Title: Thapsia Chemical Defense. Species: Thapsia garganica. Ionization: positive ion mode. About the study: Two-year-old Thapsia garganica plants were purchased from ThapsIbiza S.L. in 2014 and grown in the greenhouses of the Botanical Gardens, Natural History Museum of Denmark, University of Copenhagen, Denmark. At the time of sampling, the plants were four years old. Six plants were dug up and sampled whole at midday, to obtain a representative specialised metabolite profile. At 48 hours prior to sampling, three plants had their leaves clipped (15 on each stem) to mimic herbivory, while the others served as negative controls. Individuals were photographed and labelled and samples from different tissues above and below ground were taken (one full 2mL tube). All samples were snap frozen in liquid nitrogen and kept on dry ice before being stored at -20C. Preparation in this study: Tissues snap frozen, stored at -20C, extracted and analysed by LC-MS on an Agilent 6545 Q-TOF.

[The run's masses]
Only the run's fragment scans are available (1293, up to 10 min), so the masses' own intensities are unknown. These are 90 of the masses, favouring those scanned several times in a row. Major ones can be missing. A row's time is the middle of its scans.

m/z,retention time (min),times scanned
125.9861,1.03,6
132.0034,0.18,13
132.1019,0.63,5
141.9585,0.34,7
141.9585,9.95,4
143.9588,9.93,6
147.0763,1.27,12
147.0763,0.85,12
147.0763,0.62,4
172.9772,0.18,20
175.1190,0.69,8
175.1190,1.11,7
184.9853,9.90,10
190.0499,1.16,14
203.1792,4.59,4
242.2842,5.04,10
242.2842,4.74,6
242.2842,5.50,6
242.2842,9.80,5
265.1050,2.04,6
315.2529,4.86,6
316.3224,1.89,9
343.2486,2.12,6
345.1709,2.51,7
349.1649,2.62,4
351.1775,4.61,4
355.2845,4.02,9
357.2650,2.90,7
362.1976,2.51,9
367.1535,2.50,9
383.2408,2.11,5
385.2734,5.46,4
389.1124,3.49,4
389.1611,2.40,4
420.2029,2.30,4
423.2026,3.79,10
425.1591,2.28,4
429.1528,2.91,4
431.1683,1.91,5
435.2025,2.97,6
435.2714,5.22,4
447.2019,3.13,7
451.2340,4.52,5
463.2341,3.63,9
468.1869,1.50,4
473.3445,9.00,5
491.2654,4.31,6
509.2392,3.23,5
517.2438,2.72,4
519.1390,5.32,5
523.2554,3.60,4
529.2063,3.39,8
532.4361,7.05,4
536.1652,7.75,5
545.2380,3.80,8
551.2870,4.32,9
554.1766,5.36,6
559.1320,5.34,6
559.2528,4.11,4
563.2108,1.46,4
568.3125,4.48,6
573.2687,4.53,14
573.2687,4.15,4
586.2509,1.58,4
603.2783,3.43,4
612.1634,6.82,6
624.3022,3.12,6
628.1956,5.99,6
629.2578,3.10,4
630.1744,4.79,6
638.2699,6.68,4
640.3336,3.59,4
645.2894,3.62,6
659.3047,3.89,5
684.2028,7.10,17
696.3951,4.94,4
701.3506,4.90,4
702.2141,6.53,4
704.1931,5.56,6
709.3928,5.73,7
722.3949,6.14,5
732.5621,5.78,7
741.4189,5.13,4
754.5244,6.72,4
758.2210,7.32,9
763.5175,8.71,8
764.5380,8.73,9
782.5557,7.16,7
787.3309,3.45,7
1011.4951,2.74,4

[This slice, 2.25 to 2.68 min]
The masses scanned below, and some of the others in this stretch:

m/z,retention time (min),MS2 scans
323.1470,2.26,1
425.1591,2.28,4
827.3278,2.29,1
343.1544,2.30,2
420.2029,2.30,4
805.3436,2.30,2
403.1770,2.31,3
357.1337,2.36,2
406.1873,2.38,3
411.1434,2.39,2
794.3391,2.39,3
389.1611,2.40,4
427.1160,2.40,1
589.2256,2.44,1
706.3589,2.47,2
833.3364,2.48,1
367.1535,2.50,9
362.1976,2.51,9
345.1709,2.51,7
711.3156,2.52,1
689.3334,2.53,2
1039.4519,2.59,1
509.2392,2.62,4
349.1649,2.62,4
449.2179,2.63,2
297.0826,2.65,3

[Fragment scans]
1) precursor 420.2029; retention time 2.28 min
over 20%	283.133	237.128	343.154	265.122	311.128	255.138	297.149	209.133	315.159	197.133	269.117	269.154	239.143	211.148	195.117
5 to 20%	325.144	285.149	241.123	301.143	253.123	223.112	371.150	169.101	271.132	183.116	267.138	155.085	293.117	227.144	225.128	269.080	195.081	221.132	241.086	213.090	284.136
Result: Likely formula C22H26O7 ([M+NH4]+, ion C22H30NO7+). Confidence 0.96.
Structure candidates for C22H26O7 [M+NH4]+, most likely first: C=C1CC23CC1CCC2C12OC(=O)C(C)(C4OC4C1OC(C)=O)C2C3C(=O)OC 8%; C=CC1(C)CCC2C(C)(COC(C)=O)C3C=C4C=C(OC)OC(=O)C1C42OC3=O 7%; other 85%
Assigned peaks: 371.150 C21H23O6+; 343.154 C20H23O5+ (C2H7NO2 lost); 325.144 C20H21O4+; 315.159 C19H23O4+; 311.128 C19H19O4+; 301.143 C18H21O4+; 297.149 C19H21O3+; 293.117 C19H17O3+; 285.149 C18H21O3+; 283.133 C18H19O3+; 271.132 C17H19O3+; 269.154 C18H21O2+; 269.117 C17H17O3+; 267.138 C18H19O2+; 255.138 C17H19O2+; 253.123 C17H17O2+; 241.123 C16H17O2+; 241.086 C15H13O3+; 239.143 C17H19O+; 237.128 C17H17O+; 223.112 C16H15O+; 221.132 C17H17+; 213.090 C14H13O2+; 211.148 C16H19+; 209.133 C16H17+; 197.133 C15H17+; 195.117 C15H15+; 183.116 C14H15+; 169.101 C13H13+; 155.085 C12H11+

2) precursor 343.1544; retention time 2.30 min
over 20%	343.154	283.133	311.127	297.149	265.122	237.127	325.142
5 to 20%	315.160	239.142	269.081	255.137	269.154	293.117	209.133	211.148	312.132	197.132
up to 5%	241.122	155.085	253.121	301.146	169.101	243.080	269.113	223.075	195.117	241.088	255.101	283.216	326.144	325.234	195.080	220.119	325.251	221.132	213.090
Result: The ion is C20H23O5+. Confidence 1.00.
Assigned peaks: 343.154 C20H23O5+ (precursor); 325.142 C20H21O4+ (H2O lost); 311.127 C19H19O4+ (CH4O lost); 297.149 C19H21O3+ (CH2O2 lost); 293.117 C19H17O3+; 283.133 C18H19O3+ (C2H4O2 lost); 269.154 C18H21O2+ (C2H2O3 lost); 269.081 C16H13O4+ (C4H10O lost); 265.122 C18H17O2+ (C2H6O3 lost); 255.137 C17H19O2+ (C3H4O3 lost); 253.121 C17H17O2+ (C3H6O3 lost); 241.122 C16H17O2+; 239.142 C17H19O+; 237.127 C17H17O+; 211.148 C16H19+; 197.132 C15H17+; 155.085 C12H11+

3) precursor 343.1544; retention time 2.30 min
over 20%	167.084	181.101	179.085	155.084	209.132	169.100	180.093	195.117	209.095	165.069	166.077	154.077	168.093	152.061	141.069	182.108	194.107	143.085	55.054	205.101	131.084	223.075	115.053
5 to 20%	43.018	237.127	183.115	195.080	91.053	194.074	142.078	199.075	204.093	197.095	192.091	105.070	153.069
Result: The ion is C20H23O5+. Confidence 0.93.
Assigned peaks: 237.127 C17H17O+; 223.075 C15H11O2+; 209.132 C16H17+; 205.101 C16H13+; 204.093 C16H12+•; 199.075 C13H11O2+; 197.095 C14H13O+; 195.117 C15H15+; 195.080 C14H11O+; 182.108 C14H14+•; 181.101 C14H13+; 180.093 C14H12+•; 179.085 C14H11+; 169.100 C13H13+; 168.093 C13H12+•; 167.084 C13H11+; 166.077 C13H10+•; 165.069 C13H9+; 154.077 C12H10+•; 153.069 C12H9+; 152.061 C12H8+•; 143.085 C11H11+; 142.078 C11H10+•; 141.069 C11H9+; 131.084 C10H11+; 115.053 C9H7+; 105.070 C8H9+; 55.054 C4H7+; 43.018 C2H3O+

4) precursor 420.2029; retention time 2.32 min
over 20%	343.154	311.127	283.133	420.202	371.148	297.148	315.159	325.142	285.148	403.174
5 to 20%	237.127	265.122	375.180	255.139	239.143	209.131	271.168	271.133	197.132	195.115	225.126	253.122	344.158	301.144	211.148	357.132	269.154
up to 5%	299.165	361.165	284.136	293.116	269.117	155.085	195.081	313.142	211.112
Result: Likely formula C22H26O7 ([M+NH4]+, ion C22H30NO7+). Confidence 0.95.
Structure candidates for C22H26O7 [M+NH4]+, most likely first: C=C1CC23CC1CCC2C12OC(=O)C(C)(C4OC4C1OC(C)=O)C2C3C(=O)OC 7%; C=CC1(C)CCC2C(C)(COC(C)=O)C3C=C4C=C(OC)OC(=O)C1C42OC3=O 7%; other 86%
Assigned peaks: 420.202 C22H30NO7+ (precursor); 403.174 C22H27O7+ (NH3 lost); 375.180 C21H27O6+ (CH3NO lost); 371.148 C21H23O6+; 361.165 C20H25O6+ (C2H5NO lost); 357.132 C20H21O6+; 343.154 C20H23O5+ (C2H7NO2 lost); 325.142 C20H21O4+; 315.159 C19H23O4+; 311.127 C19H19O4+; 301.144 C18H21O4+; 299.165 C19H23O3+; 297.148 C19H21O3+; 293.116 C19H17O3+; 285.148 C18H21O3+; 283.133 C18H19O3+; 271.168 C18H23O2+; 271.133 C17H19O3+; 269.154 C18H21O2+; 269.117 C17H17O3+; 255.139 C17H19O2+; 253.122 C17H17O2+; 239.143 C17H19O+; 237.127 C17H17O+; 225.126 C16H17O+; 211.148 C16H19+; 209.131 C16H17+; 197.132 C15H17+; 155.085 C12H11+

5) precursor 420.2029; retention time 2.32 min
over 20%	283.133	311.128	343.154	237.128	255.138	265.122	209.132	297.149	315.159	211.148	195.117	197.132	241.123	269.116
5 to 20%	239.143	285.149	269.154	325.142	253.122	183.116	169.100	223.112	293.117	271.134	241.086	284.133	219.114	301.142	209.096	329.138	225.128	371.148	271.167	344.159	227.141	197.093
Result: Likely formula C22H26O7 ([M+NH4]+, ion C22H30NO7+). Confidence 0.96.
Structure candidates for C22H26O7 [M+NH4]+, most likely first: C=C1CC23CC1CCC2C12OC(=O)C(C)(C4OC4C1OC(C)=O)C2C3C(=O)OC 8%; C=CC1(C)CCC2C(C)(COC(C)=O)C3C=C4C=C(OC)OC(=O)C1C42OC3=O 7%; other 85%
Assigned peaks: 371.148 C21H23O6+; 343.154 C20H23O5+ (C2H7NO2 lost); 329.138 C19H21O5+ (C3H9NO2 lost); 325.142 C20H21O4+; 315.159 C19H23O4+; 311.128 C19H19O4+; 301.142 C18H21O4+; 297.149 C19H21O3+; 293.117 C19H17O3+; 285.149 C18H21O3+; 283.133 C18H19O3+; 269.116 C17H17O3+; 255.138 C17H19O2+; 253.122 C17H17O2+; 241.086 C15H13O3+; 239.143 C17H19O+; 237.128 C17H17O+; 225.128 C16H17O+; 223.112 C16H15O+; 211.148 C16H19+; 209.132 C16H17+; 209.096 C15H13O+; 197.132 C15H17+; 195.117 C15H15+; 183.116 C14H15+; 169.100 C13H13+

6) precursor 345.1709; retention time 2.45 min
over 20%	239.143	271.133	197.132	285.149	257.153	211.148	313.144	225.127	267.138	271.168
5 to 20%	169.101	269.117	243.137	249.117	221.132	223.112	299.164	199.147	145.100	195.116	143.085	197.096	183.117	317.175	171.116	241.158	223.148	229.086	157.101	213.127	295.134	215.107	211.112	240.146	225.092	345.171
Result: Likely formula C20H24O5 ([M+H]+, ion C20H25O5+). Confidence 0.72.
Assigned peaks: 345.171 C20H25O5+ (precursor); 317.175 C19H25O4+ (CO lost); 313.144 C19H21O4+ (CH4O lost); 299.164 C19H23O3+ (CH2O2 lost); 285.149 C18H21O3+ (C2H4O2 lost); 271.168 C18H23O2+ (C2H2O3 lost); 271.133 C17H19O3+ (C3H6O2 lost); 269.117 C17H17O3+ (C3H8O2 lost); 267.138 C18H19O2+ (C2H6O3 lost); 257.153 C17H21O2+ (C3H4O3 lost); 243.137 C16H19O2+; 241.158 C17H21O+; 239.143 C17H19O+; 229.086 C14H13O3+; 225.127 C16H17O+; 225.092 C15H13O2+; 223.148 C17H19+; 223.112 C16H15O+; 221.132 C17H17+; 215.107 C14H15O2+; 213.127 C15H17O+; 211.148 C16H19+; 211.112 C15H15O+; 199.147 C15H19+; 197.132 C15H17+; 197.096 C14H13O+; 195.116 C15H15+; 183.117 C14H15+; 171.116 C13H15+; 169.101 C13H13+; 157.101 C12H13+; 145.100 C11H13+; 143.085 C11H11+

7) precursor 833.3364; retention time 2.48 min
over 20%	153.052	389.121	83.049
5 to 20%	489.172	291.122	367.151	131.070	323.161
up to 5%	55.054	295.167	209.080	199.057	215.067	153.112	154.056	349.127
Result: By mass alone: 131.070 C6H11O3+, 83.049 C5H7O+.

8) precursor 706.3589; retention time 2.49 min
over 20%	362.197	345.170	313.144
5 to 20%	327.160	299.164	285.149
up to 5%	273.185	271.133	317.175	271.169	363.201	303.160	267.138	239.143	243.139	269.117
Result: Comes out with scan 6, and the two masses fit one molecule, C20H24O5, as [M+H]+ there and [2M+NH4]+ here. The ion is then C40H52NO10+.
Assigned peaks: 362.197 C20H28NO5+; 345.170 C20H25O5+; 327.160 C23H21NO+•; 313.144 C19H21O4+; 299.164 C19H23O3+; 285.149 C18H21O3+; 273.185 C18H25O2+; 271.133 C17H19O3+

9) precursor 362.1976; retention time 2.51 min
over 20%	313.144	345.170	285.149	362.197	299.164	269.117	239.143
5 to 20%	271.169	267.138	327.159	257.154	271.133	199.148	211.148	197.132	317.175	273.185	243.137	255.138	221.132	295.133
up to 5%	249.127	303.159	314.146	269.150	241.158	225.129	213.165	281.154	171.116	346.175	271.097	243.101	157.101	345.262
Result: Elutes with scan 6, and the two masses fit one molecule, C20H24O5, as [M+H]+ there and [M+NH4]+ here. From this scan alone: Probably not a sample metabolite as such: calcium adduct ion, CaC16H34O6+. Confidence 0.81.

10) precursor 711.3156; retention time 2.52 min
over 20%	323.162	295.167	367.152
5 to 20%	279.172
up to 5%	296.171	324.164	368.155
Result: Appears at about the same time as scan 6, and together they fit one molecule, C20H24O5, as [M+H]+ there and [2M+Na]+ here. The ion is then C40H48NaO10+.
Assigned peaks: 323.162 C19H24NaO3+; 295.167 C18H24NaO2+; 279.172 C18H24NaO+

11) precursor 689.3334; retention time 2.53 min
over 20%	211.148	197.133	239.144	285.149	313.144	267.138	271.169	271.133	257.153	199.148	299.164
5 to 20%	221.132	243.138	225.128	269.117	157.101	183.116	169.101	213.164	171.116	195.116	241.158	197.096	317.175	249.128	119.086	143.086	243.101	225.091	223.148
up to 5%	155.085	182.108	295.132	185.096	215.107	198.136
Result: Appears at about the same time as scan 6, and the two masses fit one molecule, C20H24O5, as [M+H]+ there and [2M+H]+ here. So this ion is probably C40H49O10+.
Assigned peaks: 317.175 C19H25O4+; 313.144 C19H21O4+; 299.164 C19H23O3+; 295.132 C19H19O3+; 285.149 C18H21O3+; 271.169 C18H23O2+; 271.133 C17H19O3+; 269.117 C17H17O3+; 267.138 C18H19O2+; 257.153 C17H21O2+; 249.128 C18H17O+; 243.138 C16H19O2+; 243.101 C15H15O3+; 241.158 C17H21O+; 239.144 C17H19O+; 225.128 C16H17O+; 225.091 C15H13O2+; 223.148 C17H19+; 221.132 C17H17+; 215.107 C14H15O2+; 213.164 C16H21+; 211.148 C16H19+; 199.148 C15H19+; 197.133 C15H17+; 197.096 C14H13O+; 195.116 C15H15+; 185.096 C13H13O+; 183.116 C14H15+; 171.116 C13H15+; 169.101 C13H13+; 157.101 C12H13+; 155.085 C12H11+; 143.086 C11H11+; 119.086 C9H11+

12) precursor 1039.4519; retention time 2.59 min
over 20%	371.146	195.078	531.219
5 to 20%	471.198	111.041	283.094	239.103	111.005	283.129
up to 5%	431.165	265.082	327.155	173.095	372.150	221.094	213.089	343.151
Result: Ion formula probably C52H72NaO20+. Confidence 0.54.
Structure candidates for C26H36O10 [2M+Na]+, most likely first: Nortrilobolide, CC=C(C)C(=O)OC1CC2C(=C1C)C1OC(=O)C(C)(O)C1(O)C(OC(=O)CCC)CC2(C)OC(C)=O 24%; other 76%
Assigned peaks: 471.198 C24H32NaO8+; 431.165 C21H28NaO8+; 371.146 C19H24NaO6+; 283.129 C16H20NaO3+; 283.094 C15H16NaO4+; 239.103 C14H16NaO2+; 195.078 C12H12NaO+; 111.041 C4H8NaO2+; 111.005 C3H4NaO3+

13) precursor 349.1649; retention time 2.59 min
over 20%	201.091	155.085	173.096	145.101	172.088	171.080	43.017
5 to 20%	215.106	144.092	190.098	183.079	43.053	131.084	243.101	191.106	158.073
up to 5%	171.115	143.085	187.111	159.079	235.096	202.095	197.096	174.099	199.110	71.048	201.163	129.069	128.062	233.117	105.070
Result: Ion formula probably C19H25O6+. Confidence 0.64.
Assigned peaks: 243.101 C15H15O3+; 215.106 C14H15O2+; 201.091 C13H13O2+; 191.106 C12H15O2+; 187.111 C13H15O+; 183.079 C13H11O+; 173.096 C12H13O+; 172.088 C12H12O+•; 171.080 C12H11O+; 155.085 C12H11+; 145.101 C11H13+; 144.092 C11H12+•; 143.085 C11H11+; 43.053 C3H7+; 43.017 C2H3O+

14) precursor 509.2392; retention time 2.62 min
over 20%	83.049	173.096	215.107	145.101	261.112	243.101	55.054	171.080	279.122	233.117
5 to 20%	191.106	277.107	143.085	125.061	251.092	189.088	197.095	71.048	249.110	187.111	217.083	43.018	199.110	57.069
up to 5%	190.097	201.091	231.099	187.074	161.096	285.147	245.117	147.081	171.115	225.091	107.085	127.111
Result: C26H36O10, [M+H]+: Nortrilobolide or an isomer (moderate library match). CC1(O)C(=O)OC2C3=C(C)C(OC(=O)C(C)=CC)CC3C(C)(OC(C)=O)CC(OC(=O)CCC)C21O.
Assigned peaks: 279.122 C15H19O5+; 261.112 C15H17O4+; 243.101 C15H15O3+; 233.117 C14H17O3+; 225.091 C15H13O2+; 215.107 C14H15O2+; 201.091 C13H13O2+; 197.095 C14H13O+; 191.106 C12H15O2+; 187.111 C13H15O+; 173.096 C12H13O+; 171.080 C12H11O+; 161.096 C11H13O+; 147.081 C10H11O+; 145.101 C11H13+; 143.085 C11H11+; 83.049 C5H7O+

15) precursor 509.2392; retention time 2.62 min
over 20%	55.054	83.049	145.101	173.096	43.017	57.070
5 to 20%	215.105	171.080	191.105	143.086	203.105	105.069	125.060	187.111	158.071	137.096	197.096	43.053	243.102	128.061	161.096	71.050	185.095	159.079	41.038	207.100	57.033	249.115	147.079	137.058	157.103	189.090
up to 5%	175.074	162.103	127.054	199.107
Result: [M+H]+ of C26H36O10; best candidate, uncertain: Nortrilobolide, CC=C(C)C(=O)OC1CC2C(=C1C)C1OC(=O)C(C)(O)C1(O)C(OC(=O)CCC)CC2(C)OC(C)=O. Confidence 0.60.
Structure candidates for C26H36O10 [M+H]+, most likely first: Nortrilobolide, CC=C(C)C(=O)OC1CC2C(=C1C)C1OC(=O)C(C)(O)C1(O)C(OC(=O)CCC)CC2(C)OC(C)=O 60%; other 40%
Assigned peaks: 197.096 C14H13O+; 189.090 C12H13O2+; 187.111 C13H15O+; 185.095 C13H13O+; 173.096 C12H13O+; 171.080 C12H11O+; 161.096 C11H13O+; 147.079 C10H11O+; 145.101 C11H13+; 143.086 C11H11+; 137.096 C9H13O+; 127.054 C10H7+; 125.060 C7H9O2+; 105.069 C8H9+; 83.049 C5H7O+; 71.050 C4H7O+; 57.070 C4H9+; 57.033 C3H5O+; 55.054 C4H7+; 43.017 C2H3O+; 41.038 C3H5+

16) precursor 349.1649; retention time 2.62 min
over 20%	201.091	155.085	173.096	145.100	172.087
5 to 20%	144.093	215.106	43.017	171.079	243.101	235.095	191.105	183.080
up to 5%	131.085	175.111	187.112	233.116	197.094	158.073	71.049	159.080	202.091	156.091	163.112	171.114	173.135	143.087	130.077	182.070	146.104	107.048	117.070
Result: Ion formula probably C19H25O6+. Confidence 0.64.
Assigned peaks: 243.101 C15H15O3+; 233.116 C14H17O3+; 215.106 C14H15O2+; 201.091 C13H13O2+; 191.105 C12H15O2+; 187.112 C13H15O+; 183.080 C13H11O+; 175.111 C12H15O+; 173.096 C12H13O+; 172.087 C12H12O+•; 171.079 C12H11O+; 155.085 C12H11+; 145.100 C11H13+; 144.093 C11H12+•; 131.085 C10H11+; 43.017 C2H3O+

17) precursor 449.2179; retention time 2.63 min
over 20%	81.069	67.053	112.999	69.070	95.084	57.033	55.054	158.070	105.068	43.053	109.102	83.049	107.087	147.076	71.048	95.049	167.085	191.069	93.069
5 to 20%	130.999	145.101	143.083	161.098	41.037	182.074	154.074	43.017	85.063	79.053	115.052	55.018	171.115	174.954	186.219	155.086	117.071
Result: Likely formula C24H32O8 ([M+H]+, ion C24H33O8+). Confidence 0.72.
Assigned peaks: 191.069 C11H11O3+; 167.085 C13H11+; 155.086 C12H11+; 145.101 C11H13+; 117.071 C9H9+; 109.102 C8H13+; 95.084 C7H11+; 95.049 C6H7O+; 93.069 C7H9+; 83.049 C5H7O+; 81.069 C6H9+; 79.053 C6H7+; 71.048 C4H7O+; 69.070 C5H9+; 57.033 C3H5O+; 55.054 C4H7+; 55.018 C3H3O+; 43.053 C3H7+; 43.017 C2H3O+

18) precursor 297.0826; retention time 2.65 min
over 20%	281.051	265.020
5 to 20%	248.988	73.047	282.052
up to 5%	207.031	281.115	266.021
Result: Reads as siloxane background ion. Confidence 0.95.

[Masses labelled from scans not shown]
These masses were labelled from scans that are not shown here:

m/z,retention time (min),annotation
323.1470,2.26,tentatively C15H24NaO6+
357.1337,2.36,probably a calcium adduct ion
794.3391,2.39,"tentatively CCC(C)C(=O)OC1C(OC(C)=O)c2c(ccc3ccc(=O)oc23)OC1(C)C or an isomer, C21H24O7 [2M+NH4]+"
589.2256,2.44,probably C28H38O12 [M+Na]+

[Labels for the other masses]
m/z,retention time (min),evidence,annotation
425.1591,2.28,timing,probably [M+Na]+ of the molecule that gives 420.2029 (C22H26O7)
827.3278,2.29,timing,probably [2M+Na]+ of the molecule that gives 420.2029 (C22H26O7)
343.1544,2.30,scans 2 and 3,C20H23O5+
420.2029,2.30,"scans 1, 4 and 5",probably C22H26O7 [M+NH4]+
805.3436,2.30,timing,probably [2M+H]+ of the molecule that gives 420.2029 (C22H26O7)
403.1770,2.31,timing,probably [M+H]+ of the molecule that gives 420.2029 (C22H26O7)
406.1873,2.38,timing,probably [M+NH4]+ of the molecule that gives 794.3391 (C21H24O7)
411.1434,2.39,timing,probably [M+Na]+ of the molecule that gives 794.3391 (C21H24O7)
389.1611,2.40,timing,probably [M+H]+ of the molecule that gives 794.3391 (C21H24O7)
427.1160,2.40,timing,probably [M+K]+ of the molecule that gives 794.3391 (C21H24O7)
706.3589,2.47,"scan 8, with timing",probably [2M+NH4]+ of the molecule that gives 345.1709 (C20H24O5)
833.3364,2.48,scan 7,unknown
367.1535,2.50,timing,probably [M+Na]+ of the molecule that gives 345.1709 (C20H24O5)
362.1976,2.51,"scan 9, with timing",probably [M+NH4]+ of the molecule that gives 345.1709 (C20H24O5)
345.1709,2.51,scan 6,probably C20H24O5 [M+H]+
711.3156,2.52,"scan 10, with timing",probably [2M+Na]+ of the molecule that gives 345.1709 (C20H24O5)
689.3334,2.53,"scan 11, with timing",probably [2M+H]+ of the molecule that gives 345.1709 (C20H24O5)
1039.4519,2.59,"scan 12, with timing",probably [2M+Na]+ of the molecule that gives 509.2392 (tentatively Nortrilobolide or an isomer)
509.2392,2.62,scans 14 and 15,"tentatively Nortrilobolide or an isomer, C26H36O10 [M+H]+"
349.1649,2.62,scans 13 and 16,tentatively C19H25O6+
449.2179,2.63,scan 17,probably C24H32O8 [M+H]+
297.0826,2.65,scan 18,probably a siloxane background ion

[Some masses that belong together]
- At 2.30 min, 5 masses probably come from one molecule, C22H26O7: 420.2029 [M+NH4]+, 403.1770 [M+H]+, 425.1591 [M+Na]+, 805.3436 [2M+H]+ and 827.3278 [2M+Na]+.
- At 2.39 min, 5 masses probably come from one molecule, tentatively CCC(C)C(=O)OC1C(OC(C)=O)c2c(ccc3ccc(=O)oc23)OC1(C)C or an isomer (C21H24O7): 794.3391 [2M+NH4]+, 389.1611 [M+H]+, 411.1434 [M+Na]+, 406.1873 [M+NH4]+ and 427.1160 [M+K]+.
- At 2.51 min, 6 masses probably come from one molecule, C20H24O5: 345.1709 [M+H]+, 367.1535 [M+Na]+, 362.1976 [M+NH4]+, 689.3334 [2M+H]+, 711.3156 [2M+Na]+ and 706.3589 [2M+NH4]+.
- At 2.62 min, 2 masses probably come from one molecule, tentatively Nortrilobolide or an isomer (C26H36O10): 509.2392 [M+H]+ and 1039.4519 [2M+Na]+.